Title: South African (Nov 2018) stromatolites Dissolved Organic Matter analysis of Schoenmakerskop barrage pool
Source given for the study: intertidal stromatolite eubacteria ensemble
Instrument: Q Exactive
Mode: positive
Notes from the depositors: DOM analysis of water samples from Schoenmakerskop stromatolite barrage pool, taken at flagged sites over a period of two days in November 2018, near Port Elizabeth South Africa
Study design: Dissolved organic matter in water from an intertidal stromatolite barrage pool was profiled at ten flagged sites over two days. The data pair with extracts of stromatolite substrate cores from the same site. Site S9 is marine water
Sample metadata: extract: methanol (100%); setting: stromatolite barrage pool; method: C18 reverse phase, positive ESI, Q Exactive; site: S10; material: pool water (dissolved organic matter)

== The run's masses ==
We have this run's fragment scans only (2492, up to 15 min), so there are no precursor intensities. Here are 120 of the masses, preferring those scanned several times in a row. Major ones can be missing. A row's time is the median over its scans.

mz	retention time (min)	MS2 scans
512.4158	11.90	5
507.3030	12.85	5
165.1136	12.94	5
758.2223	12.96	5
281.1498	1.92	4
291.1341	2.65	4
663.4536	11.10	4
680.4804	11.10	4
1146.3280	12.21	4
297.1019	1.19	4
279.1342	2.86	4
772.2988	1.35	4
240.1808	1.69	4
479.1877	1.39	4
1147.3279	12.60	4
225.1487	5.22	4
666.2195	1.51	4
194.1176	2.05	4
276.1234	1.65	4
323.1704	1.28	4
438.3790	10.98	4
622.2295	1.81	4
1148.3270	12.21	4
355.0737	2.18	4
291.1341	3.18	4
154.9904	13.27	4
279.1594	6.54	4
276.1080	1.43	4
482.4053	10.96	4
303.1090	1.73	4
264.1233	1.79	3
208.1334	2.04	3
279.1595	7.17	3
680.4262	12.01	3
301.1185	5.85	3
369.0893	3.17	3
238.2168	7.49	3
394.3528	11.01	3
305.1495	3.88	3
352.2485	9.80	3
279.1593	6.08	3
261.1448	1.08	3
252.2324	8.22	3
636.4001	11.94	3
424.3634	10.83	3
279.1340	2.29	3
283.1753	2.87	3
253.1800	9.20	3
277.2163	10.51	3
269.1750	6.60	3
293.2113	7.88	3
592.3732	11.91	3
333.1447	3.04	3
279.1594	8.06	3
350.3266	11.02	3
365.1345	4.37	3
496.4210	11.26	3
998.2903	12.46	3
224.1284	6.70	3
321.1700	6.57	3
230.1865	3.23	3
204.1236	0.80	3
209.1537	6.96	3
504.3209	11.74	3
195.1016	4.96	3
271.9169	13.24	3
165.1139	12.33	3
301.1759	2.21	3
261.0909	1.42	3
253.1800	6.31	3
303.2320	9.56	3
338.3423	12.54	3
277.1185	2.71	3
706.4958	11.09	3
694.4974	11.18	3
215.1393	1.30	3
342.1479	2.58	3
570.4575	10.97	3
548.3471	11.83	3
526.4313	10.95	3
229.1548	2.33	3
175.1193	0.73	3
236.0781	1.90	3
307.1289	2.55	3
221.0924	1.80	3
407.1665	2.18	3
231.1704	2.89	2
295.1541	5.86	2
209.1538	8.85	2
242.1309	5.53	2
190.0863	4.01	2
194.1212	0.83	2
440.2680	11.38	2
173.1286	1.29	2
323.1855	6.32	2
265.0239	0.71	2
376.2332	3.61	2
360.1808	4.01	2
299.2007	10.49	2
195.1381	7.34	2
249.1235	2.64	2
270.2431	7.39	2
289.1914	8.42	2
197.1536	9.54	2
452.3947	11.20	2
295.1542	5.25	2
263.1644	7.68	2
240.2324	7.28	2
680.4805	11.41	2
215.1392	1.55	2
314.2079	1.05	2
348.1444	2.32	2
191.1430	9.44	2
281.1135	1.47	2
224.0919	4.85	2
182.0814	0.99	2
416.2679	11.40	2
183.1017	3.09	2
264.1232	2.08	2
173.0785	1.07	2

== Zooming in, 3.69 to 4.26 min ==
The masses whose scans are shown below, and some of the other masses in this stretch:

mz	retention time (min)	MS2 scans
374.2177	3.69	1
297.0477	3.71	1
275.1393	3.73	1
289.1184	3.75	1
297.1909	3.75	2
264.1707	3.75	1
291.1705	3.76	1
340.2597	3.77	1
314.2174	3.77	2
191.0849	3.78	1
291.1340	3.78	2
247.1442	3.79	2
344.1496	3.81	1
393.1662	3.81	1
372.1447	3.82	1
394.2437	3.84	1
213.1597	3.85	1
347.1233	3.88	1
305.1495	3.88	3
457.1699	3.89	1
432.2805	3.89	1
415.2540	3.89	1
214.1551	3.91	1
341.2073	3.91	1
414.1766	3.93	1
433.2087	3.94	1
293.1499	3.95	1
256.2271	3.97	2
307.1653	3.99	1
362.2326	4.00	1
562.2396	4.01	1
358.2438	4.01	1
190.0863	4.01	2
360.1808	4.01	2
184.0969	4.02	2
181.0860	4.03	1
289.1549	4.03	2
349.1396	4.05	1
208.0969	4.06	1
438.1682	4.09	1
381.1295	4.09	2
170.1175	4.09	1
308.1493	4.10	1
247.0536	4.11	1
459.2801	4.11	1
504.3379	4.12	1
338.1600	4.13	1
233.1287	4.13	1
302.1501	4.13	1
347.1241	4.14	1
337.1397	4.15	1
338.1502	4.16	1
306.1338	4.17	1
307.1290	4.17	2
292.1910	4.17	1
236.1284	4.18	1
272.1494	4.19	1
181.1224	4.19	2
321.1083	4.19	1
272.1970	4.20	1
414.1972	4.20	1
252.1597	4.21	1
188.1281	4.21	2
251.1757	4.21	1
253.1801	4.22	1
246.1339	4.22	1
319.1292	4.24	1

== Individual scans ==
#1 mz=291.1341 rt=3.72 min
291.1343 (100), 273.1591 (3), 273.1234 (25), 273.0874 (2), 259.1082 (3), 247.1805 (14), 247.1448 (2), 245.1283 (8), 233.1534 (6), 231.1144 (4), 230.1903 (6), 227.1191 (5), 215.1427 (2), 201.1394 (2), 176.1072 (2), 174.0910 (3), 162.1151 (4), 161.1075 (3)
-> The ion is C15H19N2O4+. (p = 0.99).
Assigned peaks: 291.1343 C15H19N2O4+ (precursor); 273.1234 C15H17N2O3+; 259.1082 C14H15N2O3+; 247.1448 C14H19N2O2+; 245.1283 C14H17N2O2+; 201.1394 C13H17N2+; 176.1072 C11H14NO+; 174.0910 C11H12NO+; 162.1151 C10H14N2+•; 161.1075 C10H13N2+

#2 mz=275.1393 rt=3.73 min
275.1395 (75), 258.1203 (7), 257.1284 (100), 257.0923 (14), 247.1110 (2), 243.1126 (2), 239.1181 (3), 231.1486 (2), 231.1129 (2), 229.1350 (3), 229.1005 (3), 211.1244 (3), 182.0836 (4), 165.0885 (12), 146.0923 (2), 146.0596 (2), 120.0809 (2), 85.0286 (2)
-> The ion is C15H19N2O3+. (p = 0.97).
Assigned peaks: 275.1395 C15H19N2O3+ (precursor); 257.1284 C15H17N2O2+

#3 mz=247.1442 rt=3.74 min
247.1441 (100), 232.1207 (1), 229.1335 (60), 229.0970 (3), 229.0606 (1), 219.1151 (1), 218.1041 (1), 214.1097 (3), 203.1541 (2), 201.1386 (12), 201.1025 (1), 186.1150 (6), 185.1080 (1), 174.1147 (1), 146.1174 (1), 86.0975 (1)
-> The ion is C14H19N2O2+. (p = 1.00).
Assigned peaks: 247.1441 C14H19N2O2+ (precursor); 229.1335 C14H17N2O+; 201.1386 C13H17N2+; 186.1150 C12H14N2+•

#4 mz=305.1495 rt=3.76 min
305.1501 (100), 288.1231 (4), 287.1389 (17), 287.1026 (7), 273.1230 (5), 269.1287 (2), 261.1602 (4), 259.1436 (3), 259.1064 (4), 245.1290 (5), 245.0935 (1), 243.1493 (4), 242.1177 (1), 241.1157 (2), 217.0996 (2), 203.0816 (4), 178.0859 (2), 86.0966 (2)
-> The ion is C16H21N2O4+. (p = 0.97).
Assigned peaks: 305.1501 C16H21N2O4+ (precursor); 288.1231 C16H18NO4+; 287.1389 C16H19N2O3+; 273.1230 C15H17N2O3+; 269.1287 C16H17N2O2+; 261.1602 C15H21N2O2+; 259.1436 C15H19N2O2+; 245.1290 C14H17N2O2+; 243.1493 C15H19N2O+; 242.1177 C15H16NO2+; 203.0816 C11H11N2O2+; 178.0859 C10H12NO2+; 86.0966 C5H12N+

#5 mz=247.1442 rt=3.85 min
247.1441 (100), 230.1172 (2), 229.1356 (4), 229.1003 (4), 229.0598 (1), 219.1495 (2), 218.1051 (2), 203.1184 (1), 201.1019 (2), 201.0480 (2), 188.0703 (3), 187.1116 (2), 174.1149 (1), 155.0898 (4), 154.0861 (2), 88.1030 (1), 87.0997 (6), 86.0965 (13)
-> The ion is C14H19N2O2+. (p = 0.96).
Assigned peaks: 247.1441 C14H19N2O2+ (precursor); 230.1172 C14H16NO2+; 219.1495 C13H19N2O+; 218.1051 C12H14N2O2+•; 203.1184 C12H15N2O+; 201.1019 C12H13N2O+; 188.0703 C11H10NO2+; 187.1116 C13H15O+; 174.1149 C11H14N2+•; 154.0861 C8H12NO2+; 86.0965 C5H12N+

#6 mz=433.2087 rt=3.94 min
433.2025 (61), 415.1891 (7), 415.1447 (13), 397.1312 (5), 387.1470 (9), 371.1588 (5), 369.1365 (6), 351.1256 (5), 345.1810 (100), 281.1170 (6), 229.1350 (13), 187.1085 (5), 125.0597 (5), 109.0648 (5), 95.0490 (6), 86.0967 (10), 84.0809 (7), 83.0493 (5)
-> Small ions: 125.0597 C7H9O2+, 109.0648 C7H9O+, 95.0490 C6H7O+, 86.0967 C5H12N+, 84.0809 C5H10N+, 83.0493 C5H7O+. Formula: undetermined. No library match.

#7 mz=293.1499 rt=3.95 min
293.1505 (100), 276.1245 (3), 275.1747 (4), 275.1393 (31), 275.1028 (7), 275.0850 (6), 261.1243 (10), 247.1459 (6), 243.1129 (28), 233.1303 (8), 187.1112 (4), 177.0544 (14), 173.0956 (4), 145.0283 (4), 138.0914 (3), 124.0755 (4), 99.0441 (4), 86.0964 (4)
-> The ion is C15H21N2O4+. (p = 0.95).
Assigned peaks: 293.1505 C15H21N2O4+ (precursor); 275.1393 C15H19N2O3+; 261.1243 C14H17N2O3+; 243.1129 C14H15N2O2+; 187.1112 C13H15O+; 177.0544 C10H9O3+; 173.0956 C12H13O+; 145.0283 C9H5O2+; 138.0914 C8H12NO+; 124.0755 C7H10NO+; 99.0441 C5H7O2+; 86.0964 C5H12N+
Possible structures for C15H20N2O4 [M+H]+ (probability): Epiderstatin, CC1CC(C)C(O)=NC1=CC(=O)CC1CC(=O)N=C(O)C1 (0.26); COC(O)C1(C)C(C#N)=C(N)OC2=C1C(=O)CC(C)(C)C2 (0.05); something else (0.69)

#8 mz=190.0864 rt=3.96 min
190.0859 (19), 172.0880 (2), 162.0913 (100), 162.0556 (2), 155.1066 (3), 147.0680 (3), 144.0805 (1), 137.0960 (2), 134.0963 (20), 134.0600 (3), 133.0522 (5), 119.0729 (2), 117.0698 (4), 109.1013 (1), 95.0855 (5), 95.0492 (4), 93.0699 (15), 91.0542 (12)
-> The ion is C11H12NO2+. (p = 1.00).
Assigned peaks: 190.0859 C11H12NO2+ (precursor); 162.0913 C10H12NO+; 134.0963 C9H12N+; 95.0492 C6H7O+; 93.0699 C7H9+; 91.0542 C7H7+

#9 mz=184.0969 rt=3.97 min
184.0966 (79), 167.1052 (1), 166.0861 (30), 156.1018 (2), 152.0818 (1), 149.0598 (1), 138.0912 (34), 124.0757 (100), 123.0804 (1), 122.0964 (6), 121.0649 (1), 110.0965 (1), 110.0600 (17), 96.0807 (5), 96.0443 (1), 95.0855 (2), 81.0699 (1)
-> C9H14NO3+; most likely C9H13NO3 as [M+H]+. No structure assigned. (p = 0.91).
Assigned peaks: 184.0966 C9H14NO3+ (precursor); 166.0861 C9H12NO2+; 138.0912 C8H12NO+; 124.0757 C7H10NO+; 122.0964 C8H12N+; 110.0600 C6H8NO+; 96.0807 C6H10N+
Possible structures for C9H13NO3 [M+H]+ (probability): CC1(C)OC(=O)C2C(=O)NCCC21 (0.07); O=C(O)CC12CCCN1C(=O)CC2 (in silico) (0.04); something else (0.89)

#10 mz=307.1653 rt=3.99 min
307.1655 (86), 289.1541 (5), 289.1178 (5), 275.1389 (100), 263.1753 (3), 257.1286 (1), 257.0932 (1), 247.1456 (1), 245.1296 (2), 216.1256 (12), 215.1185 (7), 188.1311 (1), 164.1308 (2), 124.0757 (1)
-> C16H23N2O4+; most likely C16H22N2O4 as [M+H]+. No structure assigned. (p = 0.75).
Assigned peaks: 307.1655 C16H23N2O4+ (precursor); 289.1541 C16H21N2O3+; 275.1389 C15H19N2O3+; 216.1256 C13H16N2O+•; 215.1185 C13H15N2O+

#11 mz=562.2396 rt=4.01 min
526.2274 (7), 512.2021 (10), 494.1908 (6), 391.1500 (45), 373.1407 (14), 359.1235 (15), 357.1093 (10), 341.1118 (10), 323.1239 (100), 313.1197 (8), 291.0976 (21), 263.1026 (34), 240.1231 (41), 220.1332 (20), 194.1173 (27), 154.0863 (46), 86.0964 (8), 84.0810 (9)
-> Small ions: 154.0863 C8H12NO2+, 86.0964 C5H12N+, 84.0810 C5H10N+. Formula: undetermined. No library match.

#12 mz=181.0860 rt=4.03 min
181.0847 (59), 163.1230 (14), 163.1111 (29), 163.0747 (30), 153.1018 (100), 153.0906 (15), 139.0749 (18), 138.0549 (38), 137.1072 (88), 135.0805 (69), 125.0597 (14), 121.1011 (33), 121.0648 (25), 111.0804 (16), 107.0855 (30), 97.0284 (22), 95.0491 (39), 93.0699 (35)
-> The ion is C10H13O3+. (p = 0.99).
Assigned peaks: 181.0847 C10H13O3+ (precursor); 163.0747 C10H11O2+; 153.0906 C9H13O2+; 139.0749 C8H11O2+; 135.0805 C9H11O+; 125.0597 C7H9O2+; 121.0648 C8H9O+; 111.0804 C7H11O+; 107.0855 C8H11+; 97.0284 C5H5O2+; 95.0491 C6H7O+; 93.0699 C7H9+

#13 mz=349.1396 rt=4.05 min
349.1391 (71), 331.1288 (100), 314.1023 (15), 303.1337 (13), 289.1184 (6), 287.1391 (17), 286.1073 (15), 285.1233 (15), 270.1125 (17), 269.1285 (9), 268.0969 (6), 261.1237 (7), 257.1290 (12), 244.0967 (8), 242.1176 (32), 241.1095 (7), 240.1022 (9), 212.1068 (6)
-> The ion is C17H21N2O6+. (p = 0.99).
Assigned peaks: 349.1391 C17H21N2O6+ (precursor); 331.1288 C17H19N2O5+; 314.1023 C17H16NO5+; 303.1337 C16H19N2O4+; 289.1184 C15H17N2O4+; 287.1391 C16H19N2O3+; 286.1073 C16H16NO4+; 285.1233 C16H17N2O3+; 270.1125 C16H16NO3+; 269.1285 C16H17N2O2+; 268.0969 C16H14NO3+; 261.1237 C14H17N2O3+; 257.1290 C15H17N2O2+; 244.0967 C14H14NO3+; 242.1176 C15H16NO2+; 240.1022 C15H14NO2+; 212.1068 C14H14NO+

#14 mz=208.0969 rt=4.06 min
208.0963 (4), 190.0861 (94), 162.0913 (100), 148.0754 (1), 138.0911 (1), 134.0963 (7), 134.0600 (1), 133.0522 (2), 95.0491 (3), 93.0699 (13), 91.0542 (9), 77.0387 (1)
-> C11H14NO3+; most likely C11H13NO3 as [M+H]+. No structure assigned. (p = 0.87).
Assigned peaks: 208.0963 C11H14NO3+ (precursor); 190.0861 C11H12NO2+; 162.0913 C10H12NO+; 134.0963 C9H12N+; 93.0699 C7H9+; 91.0542 C7H7+

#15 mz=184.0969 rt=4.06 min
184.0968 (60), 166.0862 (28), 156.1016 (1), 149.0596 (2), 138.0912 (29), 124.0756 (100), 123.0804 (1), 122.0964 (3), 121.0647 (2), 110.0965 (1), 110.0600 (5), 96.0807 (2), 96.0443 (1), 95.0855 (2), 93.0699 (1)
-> C9H14NO3+; most likely C9H13NO3 as [M+H]+. No structure assigned. (p = 0.91).
Assigned peaks: 184.0968 C9H14NO3+ (precursor); 166.0862 C9H12NO2+; 138.0912 C8H12NO+; 124.0756 C7H10NO+; 110.0600 C6H8NO+
Possible structures for C9H13NO3 [M+H]+ (probability): CC1(C)OC(=O)C2C(=O)NCCC21 (0.07); O=C(O)CC12CCCN1C(=O)CC2 (in silico) (0.04); something else (0.89)

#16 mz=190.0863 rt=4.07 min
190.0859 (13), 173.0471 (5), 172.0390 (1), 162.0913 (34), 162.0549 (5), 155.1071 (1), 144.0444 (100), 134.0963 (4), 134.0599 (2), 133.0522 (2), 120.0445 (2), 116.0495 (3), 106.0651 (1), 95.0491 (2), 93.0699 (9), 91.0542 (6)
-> Elutes with scan 14, and the two masses fit one molecule, C11H13NO3, as [M+H]+ there and [M+H-H2O]+ here. So this ion is probably C11H12NO2+.
Assigned peaks: 190.0859 C11H12NO2+ (precursor); 162.0913 C10H12NO+; 162.0549 C9H8NO2+; 144.0444 C9H6NO+; 134.0963 C9H12N+; 93.0699 C7H9+; 91.0542 C7H7+

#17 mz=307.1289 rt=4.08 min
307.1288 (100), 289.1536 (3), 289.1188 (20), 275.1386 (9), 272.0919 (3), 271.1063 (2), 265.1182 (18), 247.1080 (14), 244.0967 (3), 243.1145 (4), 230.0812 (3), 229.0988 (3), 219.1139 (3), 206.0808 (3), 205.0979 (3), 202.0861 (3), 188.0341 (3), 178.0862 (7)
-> The ion is C15H19N2O5+. (p = 0.98).
Assigned peaks: 307.1288 C15H19N2O5+ (precursor); 289.1188 C15H17N2O4+; 272.0919 C15H14NO4+; 265.1182 C13H17N2O4+; 247.1080 C13H15N2O3+; 244.0967 C14H14NO3+; 230.0812 C13H12NO3+; 206.0808 C11H12NO3+; 205.0979 C11H13N2O2+; 202.0861 C12H12NO2+; 188.0341 C10H6NO3+; 178.0862 C10H12NO2+

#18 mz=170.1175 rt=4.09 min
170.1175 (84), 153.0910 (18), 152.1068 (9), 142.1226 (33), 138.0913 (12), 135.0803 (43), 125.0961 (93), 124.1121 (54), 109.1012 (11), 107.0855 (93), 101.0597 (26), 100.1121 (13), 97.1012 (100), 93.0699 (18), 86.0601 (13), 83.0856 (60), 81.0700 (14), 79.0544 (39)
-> The ion is C9H16NO2+. (p = 1.00).
Assigned peaks: 170.1175 C9H16NO2+ (precursor); 153.0910 C9H13O2+; 152.1068 C9H14NO+; 142.1226 C8H16NO+; 138.0913 C8H12NO+; 135.0803 C9H11O+; 125.0961 C8H13O+; 124.1121 C8H14N+; 109.1012 C8H13+; 107.0855 C8H11+; 101.0597 C5H9O2+; 100.1121 C6H14N+; 97.1012 C7H13+; 93.0699 C7H9+; 86.0601 C4H8NO+; 83.0856 C6H11+; 81.0700 C6H9+; 79.0544 C6H7+

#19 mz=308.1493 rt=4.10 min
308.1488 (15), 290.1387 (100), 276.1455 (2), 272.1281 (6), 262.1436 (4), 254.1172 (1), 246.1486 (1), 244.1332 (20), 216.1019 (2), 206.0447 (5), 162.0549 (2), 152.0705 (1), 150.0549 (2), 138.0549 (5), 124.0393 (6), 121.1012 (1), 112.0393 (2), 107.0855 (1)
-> C16H22NO5+; most likely C16H21NO5 as [M+H]+. No structure assigned. (p = 0.92).
Assigned peaks: 308.1488 C16H22NO5+ (precursor); 290.1387 C16H20NO4+; 272.1281 C16H18NO3+; 244.1332 C15H18NO2+; 206.0447 C10H8NO4+; 138.0549 C7H8NO2+; 124.0393 C6H6NO2+

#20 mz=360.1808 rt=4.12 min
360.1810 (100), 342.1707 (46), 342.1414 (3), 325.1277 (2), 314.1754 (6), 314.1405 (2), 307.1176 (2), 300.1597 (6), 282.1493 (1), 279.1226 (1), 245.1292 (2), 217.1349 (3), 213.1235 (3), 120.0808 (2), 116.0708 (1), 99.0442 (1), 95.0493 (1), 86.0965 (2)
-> The ion is C20H26NO5+. (p = 1.00).
Assigned peaks: 360.1810 C20H26NO5+ (precursor); 342.1707 C20H24NO4+; 314.1754 C19H24NO3+; 300.1597 C18H22NO3+; 120.0808 C8H10N+

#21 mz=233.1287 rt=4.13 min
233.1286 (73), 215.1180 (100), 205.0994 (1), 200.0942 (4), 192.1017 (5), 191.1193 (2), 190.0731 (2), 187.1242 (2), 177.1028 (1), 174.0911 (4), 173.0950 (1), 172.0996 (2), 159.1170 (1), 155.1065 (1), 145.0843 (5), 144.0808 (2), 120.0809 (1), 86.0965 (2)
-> C13H17N2O2+; most likely C13H16N2O2 as [M+H]+. No structure assigned. (p = 0.77).
Assigned peaks: 233.1286 C13H17N2O2+ (precursor); 215.1180 C13H15N2O+; 192.1017 C11H14NO2+

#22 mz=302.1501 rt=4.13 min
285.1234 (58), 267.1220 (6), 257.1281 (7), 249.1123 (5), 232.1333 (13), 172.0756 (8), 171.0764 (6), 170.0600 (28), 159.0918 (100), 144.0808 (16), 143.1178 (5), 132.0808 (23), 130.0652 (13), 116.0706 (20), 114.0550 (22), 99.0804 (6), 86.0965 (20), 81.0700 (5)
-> C16H19N3O3, [M+H]+: trp-pro or an isomer (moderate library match). NC(Cc1c[nH]c2ccccc12)C(=O)N1CCCC1C(=O)O. Compound class: Organic acids and derivatives > Carboxylic acids and derivatives.
Assigned peaks: 285.1234 C16H17N2O3+; 257.1281 C15H17N2O2+; 170.0600 C11H8NO+; 159.0918 C10H11N2+; 144.0808 C10H10N+; 132.0808 C9H10N+

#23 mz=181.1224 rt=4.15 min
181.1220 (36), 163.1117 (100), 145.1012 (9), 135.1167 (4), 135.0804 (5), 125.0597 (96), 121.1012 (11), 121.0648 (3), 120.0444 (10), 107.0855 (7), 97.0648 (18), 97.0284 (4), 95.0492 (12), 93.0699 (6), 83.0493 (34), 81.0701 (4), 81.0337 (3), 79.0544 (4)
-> C11H17O2+; most likely C11H16O2 as [M+H]+. No structure assigned. (p = 0.95).
Assigned peaks: 181.1220 C11H17O2+ (precursor); 163.1117 C11H15O+; 145.1012 C11H13+; 135.1167 C10H15+; 135.0804 C9H11O+; 125.0597 C7H9O2+; 107.0855 C8H11+; 97.0648 C6H9O+; 97.0284 C5H5O2+; 95.0492 C6H7O+; 93.0699 C7H9+; 83.0493 C5H7O+
Possible structures for C11H16O2 [M+H]+ (probability): 3-methyl-1-(7-oxabicyclo[2.2.1]heptan-2-yl)but-2-en-1-one, CC(C)=CC(=O)C1CC2CCC1O2 (0.10); 2,2-dimethyl-5,6,7,8-tetrahydro-3H-chromen-4-one, CC1(C)CC(=O)C2=C(CCCC2)O1 (0.06); CC(C)=CC(=O)CC1CCCC1=O (in silico) (0.03); something else (0.81)

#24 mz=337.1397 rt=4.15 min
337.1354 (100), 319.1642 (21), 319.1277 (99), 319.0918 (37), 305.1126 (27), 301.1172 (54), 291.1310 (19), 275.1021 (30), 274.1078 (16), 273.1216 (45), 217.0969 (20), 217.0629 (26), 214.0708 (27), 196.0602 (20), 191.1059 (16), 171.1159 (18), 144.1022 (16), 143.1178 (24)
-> C16H21N2O6+; most likely C16H20N2O6 as [M+H]+. No structure assigned. (p = 0.72).
Assigned peaks: 337.1354 C16H21N2O6+ (precursor); 319.1277 C16H19N2O5+; 305.1126 C15H17N2O5+; 301.1172 C16H17N2O4+; 275.1021 C14H15N2O4+; 274.1078 C15H16NO4+; 273.1216 C12H19NO6+•; 217.0969 C12H13N2O2+; 214.0708 C9H12NO5+; 196.0602 C9H10NO4+; 191.1059 C12H15O2+; 171.1159 C13H15+; 144.1022 C7H14NO2+; 143.1178 C7H15N2O+
Possible structures for C16H20N2O6 [M+H]+ (probability): O=CC(O)C(O)C(O)C(O)C(=O)NCCc1c[nH]c2ccccc12 (0.18); something else (0.82)

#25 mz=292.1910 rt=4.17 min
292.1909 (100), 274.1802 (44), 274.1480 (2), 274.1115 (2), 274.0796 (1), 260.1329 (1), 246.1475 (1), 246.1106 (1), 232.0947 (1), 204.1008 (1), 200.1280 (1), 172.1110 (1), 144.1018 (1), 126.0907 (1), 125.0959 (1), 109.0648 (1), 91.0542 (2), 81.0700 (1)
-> C17H26NO3+; most likely C17H25NO3 as [M+H]+. No structure assigned. (p = 0.86).
Assigned peaks: 292.1909 C17H26NO3+ (precursor); 274.1802 C17H24NO2+; 91.0542 C7H7+

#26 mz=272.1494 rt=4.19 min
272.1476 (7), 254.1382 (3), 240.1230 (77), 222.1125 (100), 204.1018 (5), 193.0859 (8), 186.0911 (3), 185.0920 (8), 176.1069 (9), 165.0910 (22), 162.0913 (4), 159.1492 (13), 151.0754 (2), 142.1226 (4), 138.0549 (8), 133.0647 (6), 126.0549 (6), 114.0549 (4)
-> C13H22NO5+; most likely C13H21NO5 as [M+H]+. No structure assigned. (p = 0.95).
Assigned peaks: 272.1476 C13H22NO5+ (precursor); 240.1230 C12H18NO4+; 222.1125 C12H16NO3+; 204.1018 C12H14NO2+; 193.0859 C11H13O3+; 176.1069 C11H14NO+; 165.0910 C10H13O2+; 162.0913 C10H12NO+; 138.0549 C7H8NO2+; 133.0647 C9H9O+; 126.0549 C6H8NO2+; 114.0549 C5H8NO2+

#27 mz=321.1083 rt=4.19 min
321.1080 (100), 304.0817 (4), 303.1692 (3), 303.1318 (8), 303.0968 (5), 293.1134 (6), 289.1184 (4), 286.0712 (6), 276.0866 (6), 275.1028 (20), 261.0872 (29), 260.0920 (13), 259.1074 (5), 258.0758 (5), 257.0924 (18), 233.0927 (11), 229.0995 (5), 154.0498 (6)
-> The ion is C15H17N2O6+. (p = 0.98).
Assigned peaks: 321.1080 C15H17N2O6+ (precursor); 304.0817 C15H14NO6+; 303.0968 C15H15N2O5+; 293.1134 C14H17N2O5+; 286.0712 C15H12NO5+; 276.0866 C14H14NO5+; 275.1028 C14H15N2O4+; 261.0872 C13H13N2O4+; 260.0920 C14H14NO4+; 259.1074 C14H15N2O3+; 258.0758 C14H12NO4+; 257.0924 C14H13N2O3+; 233.0927 C12H13N2O3+; 154.0498 C7H8NO3+

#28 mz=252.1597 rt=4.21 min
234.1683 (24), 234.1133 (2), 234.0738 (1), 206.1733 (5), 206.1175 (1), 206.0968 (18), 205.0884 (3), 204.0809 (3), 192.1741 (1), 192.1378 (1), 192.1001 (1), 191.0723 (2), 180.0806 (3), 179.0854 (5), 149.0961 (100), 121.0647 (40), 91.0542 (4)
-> The ion is C14H22NO3+. (p = 1.00).
Assigned peaks: 149.0961 C10H13O+; 121.0647 C8H9O+

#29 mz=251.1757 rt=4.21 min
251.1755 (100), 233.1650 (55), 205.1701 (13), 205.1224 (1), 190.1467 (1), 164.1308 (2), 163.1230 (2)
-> C14H23N2O2+; most likely C14H22N2O2 as [M+H]+. No structure assigned. (p = 0.97).
Assigned peaks: 251.1755 C14H23N2O2+ (precursor); 233.1650 C14H21N2O+; 205.1701 C13H21N2+

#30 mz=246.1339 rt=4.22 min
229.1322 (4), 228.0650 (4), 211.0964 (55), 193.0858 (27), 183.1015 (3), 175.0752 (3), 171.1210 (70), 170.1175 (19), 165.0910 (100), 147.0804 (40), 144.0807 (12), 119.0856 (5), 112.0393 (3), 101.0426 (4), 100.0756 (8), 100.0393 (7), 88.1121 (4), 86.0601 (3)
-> Ion formula probably C11H20NO5+. (p = 0.79).
Assigned peaks: 211.0964 C11H15O4+; 193.0858 C11H13O3+; 170.1175 C9H16NO2+; 165.0910 C10H13O2+; 147.0804 C10H11O+; 119.0856 C9H11+

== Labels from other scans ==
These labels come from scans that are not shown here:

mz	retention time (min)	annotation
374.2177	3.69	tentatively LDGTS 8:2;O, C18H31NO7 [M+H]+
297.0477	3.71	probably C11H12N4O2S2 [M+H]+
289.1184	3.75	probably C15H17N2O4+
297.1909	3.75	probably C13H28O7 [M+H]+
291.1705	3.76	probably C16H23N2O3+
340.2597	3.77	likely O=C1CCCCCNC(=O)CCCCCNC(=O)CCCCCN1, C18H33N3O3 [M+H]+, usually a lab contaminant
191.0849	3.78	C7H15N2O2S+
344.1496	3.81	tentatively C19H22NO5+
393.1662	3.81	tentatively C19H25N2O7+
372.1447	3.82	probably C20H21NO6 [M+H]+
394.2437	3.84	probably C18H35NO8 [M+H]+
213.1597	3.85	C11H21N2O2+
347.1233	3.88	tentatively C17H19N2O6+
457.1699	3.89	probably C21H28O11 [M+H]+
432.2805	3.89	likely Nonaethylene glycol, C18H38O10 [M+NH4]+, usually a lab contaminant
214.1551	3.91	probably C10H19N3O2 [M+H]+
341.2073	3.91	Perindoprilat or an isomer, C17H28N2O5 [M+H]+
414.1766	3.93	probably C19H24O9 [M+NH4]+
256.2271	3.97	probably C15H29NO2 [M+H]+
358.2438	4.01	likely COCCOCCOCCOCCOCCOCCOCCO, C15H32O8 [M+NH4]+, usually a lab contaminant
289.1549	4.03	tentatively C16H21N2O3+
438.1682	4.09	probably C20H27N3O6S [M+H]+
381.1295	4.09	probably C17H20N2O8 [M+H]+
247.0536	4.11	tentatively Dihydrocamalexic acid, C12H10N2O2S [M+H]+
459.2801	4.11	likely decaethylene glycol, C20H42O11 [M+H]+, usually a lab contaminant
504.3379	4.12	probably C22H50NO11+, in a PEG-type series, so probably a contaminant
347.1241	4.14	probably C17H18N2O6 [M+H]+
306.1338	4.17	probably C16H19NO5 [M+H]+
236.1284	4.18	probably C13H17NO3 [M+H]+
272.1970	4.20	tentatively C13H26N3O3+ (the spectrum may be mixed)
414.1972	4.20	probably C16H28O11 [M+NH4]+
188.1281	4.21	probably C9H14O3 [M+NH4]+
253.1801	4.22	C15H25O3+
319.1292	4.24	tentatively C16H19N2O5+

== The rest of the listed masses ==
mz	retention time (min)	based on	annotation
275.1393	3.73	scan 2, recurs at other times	C15H19N2O3+ (perhaps background, or a peak's tail)
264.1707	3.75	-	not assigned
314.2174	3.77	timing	probably [M+NH4]+ of the molecule that gives 297.1909 (C13H28O7)
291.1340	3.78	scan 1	C15H19N2O4+
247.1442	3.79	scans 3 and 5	C14H19N2O2+
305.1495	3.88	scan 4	C16H21N2O4+
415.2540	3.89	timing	probably [M+H]+ of the molecule that gives 432.2805 (likely Nonaethylene glycol), usually a lab contaminant
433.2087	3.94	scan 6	not assigned
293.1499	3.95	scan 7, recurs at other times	C15H21N2O4+ (perhaps background, or a peak's tail)
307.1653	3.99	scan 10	probably C16H22N2O4 [M+H]+
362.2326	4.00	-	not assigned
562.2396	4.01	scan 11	not assigned
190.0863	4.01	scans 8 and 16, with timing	probably [M+H-H2O]+ of the molecule that gives 208.0969 (C11H13NO3)
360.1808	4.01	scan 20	C20H26NO5+
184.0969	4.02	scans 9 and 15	probably C9H13NO3 [M+H]+
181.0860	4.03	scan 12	C10H13O3+
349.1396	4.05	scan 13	C17H21N2O6+
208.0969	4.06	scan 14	probably C11H13NO3 [M+H]+
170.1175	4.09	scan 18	C9H16NO2+
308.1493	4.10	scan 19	probably C16H21NO5 [M+H]+
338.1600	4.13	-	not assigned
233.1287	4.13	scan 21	probably C13H16N2O2 [M+H]+
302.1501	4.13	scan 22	tentatively trp-pro or an isomer, C16H19N3O3 [M+H]+
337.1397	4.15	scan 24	probably C16H20N2O6 [M+H]+
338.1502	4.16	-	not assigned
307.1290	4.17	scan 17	C15H19N2O5+
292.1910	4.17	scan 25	probably C17H25NO3 [M+H]+
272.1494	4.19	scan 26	probably C13H21NO5 [M+H]+
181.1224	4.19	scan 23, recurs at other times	probably C11H16O2 [M+H]+ (perhaps background, or a peak's tail)
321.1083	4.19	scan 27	C15H17N2O6+
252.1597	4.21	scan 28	C14H22NO3+
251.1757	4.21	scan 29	probably C14H22N2O2 [M+H]+
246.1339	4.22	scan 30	tentatively C11H20NO5+

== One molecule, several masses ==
- At 3.75 min, 2 masses probably come from one molecule, C13H28O7: 297.1909 [M+H]+ and 314.2174 [M+NH4]+.
- At 3.89 min, 2 masses probably come from one molecule, likely Nonaethylene glycol (C18H38O10), usually a lab contaminant: 432.2805 [M+NH4]+ and 415.2540 [M+H]+.
- At 4.06 min, 2 masses probably come from one molecule, C11H13NO3: 208.0969 [M+H]+ and 190.0863 [M+H-H2O]+.